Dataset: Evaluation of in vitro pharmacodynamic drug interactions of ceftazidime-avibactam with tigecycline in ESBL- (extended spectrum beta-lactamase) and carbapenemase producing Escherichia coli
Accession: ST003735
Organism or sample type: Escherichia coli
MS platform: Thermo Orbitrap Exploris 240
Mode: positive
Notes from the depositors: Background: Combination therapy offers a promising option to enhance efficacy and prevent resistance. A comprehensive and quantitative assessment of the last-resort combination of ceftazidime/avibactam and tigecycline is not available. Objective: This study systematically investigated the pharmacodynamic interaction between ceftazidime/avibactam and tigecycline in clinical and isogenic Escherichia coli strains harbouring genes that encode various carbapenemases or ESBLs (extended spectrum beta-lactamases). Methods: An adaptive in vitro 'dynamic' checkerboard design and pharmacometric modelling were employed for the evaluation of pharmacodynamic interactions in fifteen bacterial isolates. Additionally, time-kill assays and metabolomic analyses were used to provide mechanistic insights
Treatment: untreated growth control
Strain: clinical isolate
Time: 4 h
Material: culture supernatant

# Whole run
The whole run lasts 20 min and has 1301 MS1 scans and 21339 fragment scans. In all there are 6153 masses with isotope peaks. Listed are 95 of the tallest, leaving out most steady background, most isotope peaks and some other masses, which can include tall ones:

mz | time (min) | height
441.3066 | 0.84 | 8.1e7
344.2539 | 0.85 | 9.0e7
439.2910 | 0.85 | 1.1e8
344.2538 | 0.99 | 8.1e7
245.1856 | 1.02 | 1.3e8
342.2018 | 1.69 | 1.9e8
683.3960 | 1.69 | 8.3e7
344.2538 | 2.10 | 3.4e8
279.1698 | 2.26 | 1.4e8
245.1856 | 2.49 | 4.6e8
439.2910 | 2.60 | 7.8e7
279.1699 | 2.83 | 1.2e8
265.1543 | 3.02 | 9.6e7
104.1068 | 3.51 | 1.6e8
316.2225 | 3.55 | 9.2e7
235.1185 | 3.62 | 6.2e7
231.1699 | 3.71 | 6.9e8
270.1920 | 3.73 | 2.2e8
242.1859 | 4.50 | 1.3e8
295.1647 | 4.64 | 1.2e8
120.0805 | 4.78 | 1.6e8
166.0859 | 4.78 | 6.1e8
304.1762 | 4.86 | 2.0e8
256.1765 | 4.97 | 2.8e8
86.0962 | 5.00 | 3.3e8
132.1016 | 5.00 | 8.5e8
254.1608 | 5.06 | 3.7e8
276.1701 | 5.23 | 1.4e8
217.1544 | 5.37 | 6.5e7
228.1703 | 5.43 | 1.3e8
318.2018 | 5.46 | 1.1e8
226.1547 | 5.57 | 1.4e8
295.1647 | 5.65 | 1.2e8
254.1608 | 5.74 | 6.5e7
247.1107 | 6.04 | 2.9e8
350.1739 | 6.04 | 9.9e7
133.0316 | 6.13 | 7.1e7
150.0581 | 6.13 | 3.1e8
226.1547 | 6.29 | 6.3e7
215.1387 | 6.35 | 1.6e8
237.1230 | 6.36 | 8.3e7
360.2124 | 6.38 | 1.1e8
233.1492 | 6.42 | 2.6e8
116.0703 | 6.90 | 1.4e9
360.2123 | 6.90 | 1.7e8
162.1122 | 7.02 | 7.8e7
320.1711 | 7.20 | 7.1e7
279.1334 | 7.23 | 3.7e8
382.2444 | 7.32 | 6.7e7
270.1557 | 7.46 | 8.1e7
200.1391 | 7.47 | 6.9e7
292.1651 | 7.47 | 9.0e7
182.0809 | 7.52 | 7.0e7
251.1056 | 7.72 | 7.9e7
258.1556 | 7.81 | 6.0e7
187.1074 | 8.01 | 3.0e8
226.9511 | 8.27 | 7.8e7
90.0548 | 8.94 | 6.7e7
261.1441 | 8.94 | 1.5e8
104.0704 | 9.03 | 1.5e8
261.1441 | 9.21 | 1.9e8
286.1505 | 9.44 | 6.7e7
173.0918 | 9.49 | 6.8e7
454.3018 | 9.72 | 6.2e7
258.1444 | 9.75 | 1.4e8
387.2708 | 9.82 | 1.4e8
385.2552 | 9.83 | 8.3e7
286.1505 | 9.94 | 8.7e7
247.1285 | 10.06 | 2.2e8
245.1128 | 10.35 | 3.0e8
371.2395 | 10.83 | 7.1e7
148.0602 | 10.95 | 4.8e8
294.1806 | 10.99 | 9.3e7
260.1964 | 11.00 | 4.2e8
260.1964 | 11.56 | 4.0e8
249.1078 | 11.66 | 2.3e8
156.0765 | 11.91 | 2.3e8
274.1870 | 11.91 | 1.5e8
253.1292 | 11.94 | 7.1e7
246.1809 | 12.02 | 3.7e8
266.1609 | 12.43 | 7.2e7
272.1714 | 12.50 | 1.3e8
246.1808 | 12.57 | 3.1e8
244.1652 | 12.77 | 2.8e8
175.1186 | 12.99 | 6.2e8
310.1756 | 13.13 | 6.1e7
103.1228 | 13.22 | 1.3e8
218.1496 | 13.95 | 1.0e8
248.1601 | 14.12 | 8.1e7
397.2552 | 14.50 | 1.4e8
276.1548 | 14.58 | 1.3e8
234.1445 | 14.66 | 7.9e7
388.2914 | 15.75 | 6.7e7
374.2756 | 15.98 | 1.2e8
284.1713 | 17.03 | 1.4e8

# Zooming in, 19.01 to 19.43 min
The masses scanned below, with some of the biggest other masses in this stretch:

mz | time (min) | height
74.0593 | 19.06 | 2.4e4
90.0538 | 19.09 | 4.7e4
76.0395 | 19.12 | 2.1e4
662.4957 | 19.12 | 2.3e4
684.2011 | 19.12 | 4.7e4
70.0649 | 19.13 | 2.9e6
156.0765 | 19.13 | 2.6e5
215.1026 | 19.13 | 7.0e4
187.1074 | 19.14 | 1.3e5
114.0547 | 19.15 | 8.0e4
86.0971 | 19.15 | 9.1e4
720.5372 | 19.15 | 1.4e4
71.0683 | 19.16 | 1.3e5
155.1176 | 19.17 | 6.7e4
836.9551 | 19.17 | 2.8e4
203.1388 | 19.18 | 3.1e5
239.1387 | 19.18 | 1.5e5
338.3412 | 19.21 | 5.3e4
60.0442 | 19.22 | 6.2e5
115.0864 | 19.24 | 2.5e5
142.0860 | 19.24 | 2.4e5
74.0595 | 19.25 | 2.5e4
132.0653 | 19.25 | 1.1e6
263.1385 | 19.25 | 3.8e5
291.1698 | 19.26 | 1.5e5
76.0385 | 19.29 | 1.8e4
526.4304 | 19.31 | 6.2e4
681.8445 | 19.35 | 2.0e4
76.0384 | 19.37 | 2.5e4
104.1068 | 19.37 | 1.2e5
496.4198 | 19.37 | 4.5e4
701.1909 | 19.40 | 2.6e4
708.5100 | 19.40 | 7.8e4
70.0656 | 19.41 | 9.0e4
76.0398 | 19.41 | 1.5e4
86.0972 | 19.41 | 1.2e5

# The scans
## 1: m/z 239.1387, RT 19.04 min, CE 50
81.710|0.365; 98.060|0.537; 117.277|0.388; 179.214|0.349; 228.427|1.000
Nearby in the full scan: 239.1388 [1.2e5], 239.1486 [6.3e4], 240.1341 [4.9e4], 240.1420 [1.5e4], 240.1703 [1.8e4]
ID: The ion is C12H19N2O3+. A better scan would help confirm this. Some main peaks are unassigned, so the spectrum may be mixed.

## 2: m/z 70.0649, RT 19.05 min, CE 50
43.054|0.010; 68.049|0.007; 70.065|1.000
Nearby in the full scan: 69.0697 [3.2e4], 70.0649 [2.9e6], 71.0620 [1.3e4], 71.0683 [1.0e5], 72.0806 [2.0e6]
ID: The ion is C4H8N+. Estimated probability 0.99.
Fragment ions:
  43.054 C3H7+ (loss of HCN)
  70.065 C4H8N+ precursor

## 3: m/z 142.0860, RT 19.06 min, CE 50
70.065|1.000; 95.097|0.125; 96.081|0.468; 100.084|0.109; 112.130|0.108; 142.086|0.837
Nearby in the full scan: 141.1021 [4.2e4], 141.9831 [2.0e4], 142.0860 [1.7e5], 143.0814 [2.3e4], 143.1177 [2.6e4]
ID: C7H12NO2+; most likely C7H11NO2 as [M+H]+. No structure assigned. Estimated probability 0.72.
Fragment ions:
  70.065 C4H8N+ (loss of C3H4O2)
  96.081 C6H10N+ (loss of CH2O2)
  142.086 C7H12NO2+ precursor

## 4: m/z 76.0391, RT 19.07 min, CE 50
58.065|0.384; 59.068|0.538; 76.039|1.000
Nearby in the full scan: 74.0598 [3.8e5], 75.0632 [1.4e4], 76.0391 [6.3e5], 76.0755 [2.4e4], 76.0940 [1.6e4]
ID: Tentative composition C2H6NO2+.

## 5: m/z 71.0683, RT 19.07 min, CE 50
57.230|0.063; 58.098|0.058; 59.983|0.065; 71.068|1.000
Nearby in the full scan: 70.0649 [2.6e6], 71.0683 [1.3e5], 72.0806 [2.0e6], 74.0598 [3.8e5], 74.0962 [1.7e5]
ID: The ion is C4H8N+. The selected precursor is its M+1 isotope peak.

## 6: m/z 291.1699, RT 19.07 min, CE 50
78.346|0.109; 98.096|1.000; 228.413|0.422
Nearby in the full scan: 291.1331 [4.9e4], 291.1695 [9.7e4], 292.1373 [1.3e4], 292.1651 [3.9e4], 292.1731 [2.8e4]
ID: C16H23N2O3+; most likely C16H22N2O3 as [M+H]+. No structure assigned. A better scan would help confirm this. Estimated probability 0.78.
Fragment ions:
  98.096 C6H12N+ (loss of C10H11NO3)
Ranked candidates for C16H22N2O3 [M+H]+:
  ethyl piperidinoacetylaminobenzoate, CCOC(=O)c1ccc(NC(=O)CN2CCCCC2)cc1: 0.35
  other: 0.65

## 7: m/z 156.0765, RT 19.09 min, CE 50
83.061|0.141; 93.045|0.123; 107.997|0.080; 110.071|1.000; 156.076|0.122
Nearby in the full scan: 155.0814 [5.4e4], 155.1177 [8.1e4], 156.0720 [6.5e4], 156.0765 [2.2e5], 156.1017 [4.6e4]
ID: Likely histidine, NC(Cc1c[nH]cn1)C(=O)O (C6H9N3O2, [M+H]+). Estimated probability 0.78. Class: Carboxylic acids and derivatives.
Fragment ions:
  83.061 C4H7N2+ (*Cc1c[nH]cn1)
  93.045 C5H5N2+ (loss of CH5NO2)
  110.071 C5H8N3+ histidine immonium
  156.076 C6H10N3O2+ precursor
Ranked candidates for C6H9N3O2 [M+H]+:
  histidine, NC(Cc1c[nH]cn1)C(=O)O: 0.78
  other: 0.22

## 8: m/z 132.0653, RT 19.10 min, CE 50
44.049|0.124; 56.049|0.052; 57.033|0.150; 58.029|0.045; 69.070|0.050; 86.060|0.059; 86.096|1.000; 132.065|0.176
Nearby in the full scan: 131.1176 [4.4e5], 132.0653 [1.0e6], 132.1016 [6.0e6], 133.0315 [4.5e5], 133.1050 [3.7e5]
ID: The ion is C5H10NO3+. Some main peaks are unassigned, so the spectrum may be mixed. The spectrum may be mixed.

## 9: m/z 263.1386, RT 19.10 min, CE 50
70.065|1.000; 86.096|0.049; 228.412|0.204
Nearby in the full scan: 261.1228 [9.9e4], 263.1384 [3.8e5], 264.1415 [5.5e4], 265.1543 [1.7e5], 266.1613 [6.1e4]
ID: Tentative composition C14H19N2O3+. Estimated probability 0.84.
Fragment ions:
  70.065 C4H8N+ (loss of C10H11NO3)
  86.096 C5H12N+ (loss of C9H7NO3)
Ranked candidates for C14H18N2O3 [M+H]+:
  Prolylyphenylalanine, O=C(O)C(Cc1ccccc1)NC(=O)C1CCCN1: 0.29
  other: 0.71

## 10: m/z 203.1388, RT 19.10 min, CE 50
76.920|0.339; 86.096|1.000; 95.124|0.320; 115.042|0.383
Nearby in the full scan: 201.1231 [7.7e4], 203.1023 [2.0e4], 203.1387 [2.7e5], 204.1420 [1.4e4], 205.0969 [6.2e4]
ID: Tentative composition C9H19N2O3+. Some main peaks are unassigned, so the spectrum may be mixed.

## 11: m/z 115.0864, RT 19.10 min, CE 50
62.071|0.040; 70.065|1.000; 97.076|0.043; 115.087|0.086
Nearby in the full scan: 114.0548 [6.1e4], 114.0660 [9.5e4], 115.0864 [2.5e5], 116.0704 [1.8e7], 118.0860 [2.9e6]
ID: The ion is C5H11N2O+. Estimated probability 1.00. Class: Carboxylic acids and derivatives.
Fragment ions:
  70.065 C4H8N+ (loss of CH3NO)
  97.076 C5H9N2+ (loss of H2O)
  115.087 C5H11N2O+ precursor

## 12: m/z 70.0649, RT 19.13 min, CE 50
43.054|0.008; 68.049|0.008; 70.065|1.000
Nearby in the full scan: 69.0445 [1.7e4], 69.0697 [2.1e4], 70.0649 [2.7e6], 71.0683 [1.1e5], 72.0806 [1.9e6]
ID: The ion is C4H8N+. May be an in-source fragment. Estimated probability 0.99.
Fragment ions:
  43.054 C3H7+ (loss of HCN)
  70.065 C4H8N+ precursor

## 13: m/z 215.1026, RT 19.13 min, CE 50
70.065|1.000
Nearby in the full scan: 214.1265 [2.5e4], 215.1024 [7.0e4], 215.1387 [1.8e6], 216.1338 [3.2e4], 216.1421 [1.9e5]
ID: C9H15N2O4+; most likely C9H14N2O4 as [M+H]+. No structure assigned. Estimated probability 0.88. Class: Carboxylic acids and derivatives. The spectrum may be mixed.
Fragment ions:
  70.065 C4H8N+ (loss of C5H7NO4)

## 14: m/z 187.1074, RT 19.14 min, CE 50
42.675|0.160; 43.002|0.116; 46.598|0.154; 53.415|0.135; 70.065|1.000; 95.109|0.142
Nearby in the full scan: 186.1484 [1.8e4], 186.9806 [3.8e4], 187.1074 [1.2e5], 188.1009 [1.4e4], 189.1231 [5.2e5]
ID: C8H15N2O3+; most likely C8H14N2O3 as [M+H]+. No structure assigned. Estimated probability 0.71. Class: Carboxylic acids and derivatives.
Fragment ions:
  70.065 C4H8N+ (loss of C4H7NO3)
Ranked candidates for C8H14N2O3 [M+H]+:
  Alanyl-proline, CC(N)C(=O)N1CCCC1C(=O)O: 0.06
  Methyl prolylglycinate, COC(=O)CNC(=O)C1CCCN1: 0.06
  other: 0.88

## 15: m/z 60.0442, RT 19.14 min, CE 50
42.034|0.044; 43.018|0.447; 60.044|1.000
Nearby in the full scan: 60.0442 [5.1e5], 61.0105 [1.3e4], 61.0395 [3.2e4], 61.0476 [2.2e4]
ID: The ion is C2H6NO+. Estimated probability 1.00. Class: Carboximidic acids and derivatives.
Fragment ions:
  42.034 C2H4N+ (loss of H2O)
  43.018 C2H3O+ (loss of NH3)
  60.044 C2H6NO+ precursor

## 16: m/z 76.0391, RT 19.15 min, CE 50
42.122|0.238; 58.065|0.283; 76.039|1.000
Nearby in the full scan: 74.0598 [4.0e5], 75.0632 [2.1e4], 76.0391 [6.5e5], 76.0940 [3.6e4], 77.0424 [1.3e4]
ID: Tentative composition C2H6NO2+. A better scan would help confirm this.

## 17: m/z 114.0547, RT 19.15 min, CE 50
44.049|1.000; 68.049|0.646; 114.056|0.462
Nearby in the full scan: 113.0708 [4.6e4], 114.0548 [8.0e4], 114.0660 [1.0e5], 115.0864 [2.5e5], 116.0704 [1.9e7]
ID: C5H8NO2+; most likely C5H7NO2 as [M+H]+. No structure assigned. Estimated probability 0.83. Class: Carboxylic acids and derivatives. The spectrum may be mixed.
Fragment ions:
  44.049 C2H6N+ (loss of C3H2O2)
  68.049 C4H6N+ (loss of CH2O2)
  114.056 C5H8NO2+ precursor
Ranked candidates:
  1-Pyrroline-5-carboxylic acid, O=C(O)C1CCC=N1 as [M+H]+: 0.11
  Acetic acid, 2-(prop-2-ynylamino)-, C#CCNCC(=O)O as [M+H]+: 0.06
  Propargylglycine, C#CCC(N)C(=O)O as [M+H]+: 0.06
  4-hydroxyproline, O=C(O)C1CC(O)CN1 as [M+H-H2O]+: 0.03
  other: 0.74

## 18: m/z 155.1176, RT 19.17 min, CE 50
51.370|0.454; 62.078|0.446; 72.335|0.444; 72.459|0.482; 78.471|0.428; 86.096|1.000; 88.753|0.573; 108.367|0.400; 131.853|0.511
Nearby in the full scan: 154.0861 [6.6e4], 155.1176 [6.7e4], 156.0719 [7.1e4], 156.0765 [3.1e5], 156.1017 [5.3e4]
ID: C8H15N2O+; most likely C8H14N2O as [M+H]+. No structure assigned. Some main peaks are unassigned, so the spectrum may be mixed.

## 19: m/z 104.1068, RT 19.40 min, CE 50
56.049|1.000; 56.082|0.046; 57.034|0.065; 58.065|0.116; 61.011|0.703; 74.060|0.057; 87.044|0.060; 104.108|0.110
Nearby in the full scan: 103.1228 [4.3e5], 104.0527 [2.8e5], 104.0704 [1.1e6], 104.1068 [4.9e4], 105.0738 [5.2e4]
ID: The ion is C5H14NO+. Estimated probability 0.98. Class: Organonitrogen compounds.
Fragment ions:
  56.049 C3H6N+
  57.034 C3H5O+
  58.065 C3H8N+ (loss of C2H6O)
  74.060 C3H8NO+ (loss of C2H6)
  104.108 C5H14NO+ precursor

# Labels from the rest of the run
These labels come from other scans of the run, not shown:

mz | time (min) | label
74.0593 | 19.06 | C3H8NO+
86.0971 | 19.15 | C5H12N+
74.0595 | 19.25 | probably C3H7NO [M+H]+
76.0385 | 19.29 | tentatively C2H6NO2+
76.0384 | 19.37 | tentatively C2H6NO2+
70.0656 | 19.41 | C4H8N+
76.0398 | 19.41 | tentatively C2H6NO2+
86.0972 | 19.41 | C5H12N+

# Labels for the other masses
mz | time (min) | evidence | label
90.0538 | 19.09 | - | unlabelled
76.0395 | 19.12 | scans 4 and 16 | tentatively C2H6NO2+
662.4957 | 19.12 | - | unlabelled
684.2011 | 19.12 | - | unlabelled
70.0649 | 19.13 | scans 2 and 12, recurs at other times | C4H8N+ (perhaps background, or a peak's tail)
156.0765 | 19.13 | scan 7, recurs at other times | likely histidine, C6H9N3O2 [M+H]+ (perhaps background, or a peak's tail)
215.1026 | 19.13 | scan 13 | probably C9H14N2O4 [M+H]+ (the spectrum may be mixed)
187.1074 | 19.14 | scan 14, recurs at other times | probably C8H14N2O3 [M+H]+ (perhaps background, or a peak's tail)
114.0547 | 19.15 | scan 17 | probably C5H7NO2 [M+H]+ (the spectrum may be mixed)
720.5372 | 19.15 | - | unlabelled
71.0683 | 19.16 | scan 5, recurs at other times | perhaps an isotope peak of C4H8N+ (perhaps background, or a peak's tail)
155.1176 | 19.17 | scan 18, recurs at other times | probably C8H14N2O [M+H]+ (the spectrum may be mixed) (perhaps background, or a peak's tail)
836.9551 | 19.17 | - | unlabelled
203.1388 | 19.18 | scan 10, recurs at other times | tentatively C9H19N2O3+ (the spectrum may be mixed) (perhaps background, or a peak's tail)
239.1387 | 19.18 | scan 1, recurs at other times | probably C12H19N2O3+ (the spectrum may be mixed) (perhaps background, or a peak's tail)
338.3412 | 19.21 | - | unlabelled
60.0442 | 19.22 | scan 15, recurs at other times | C2H6NO+ (perhaps background, or a peak's tail)
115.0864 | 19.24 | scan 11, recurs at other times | C5H11N2O+ (perhaps background, or a peak's tail)
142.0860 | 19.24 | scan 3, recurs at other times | probably C7H11NO2 [M+H]+ (perhaps background, or a peak's tail)
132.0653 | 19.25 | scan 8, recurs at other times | probably C5H10NO3+ (the spectrum may be mixed) (perhaps background, or a peak's tail)
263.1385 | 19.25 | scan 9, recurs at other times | tentatively C14H19N2O3+ (perhaps background, or a peak's tail)
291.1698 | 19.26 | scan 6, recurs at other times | probably C16H22N2O3 [M+H]+ (perhaps background, or a peak's tail)
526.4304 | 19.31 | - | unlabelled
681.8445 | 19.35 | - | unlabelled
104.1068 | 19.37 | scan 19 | C5H14NO+
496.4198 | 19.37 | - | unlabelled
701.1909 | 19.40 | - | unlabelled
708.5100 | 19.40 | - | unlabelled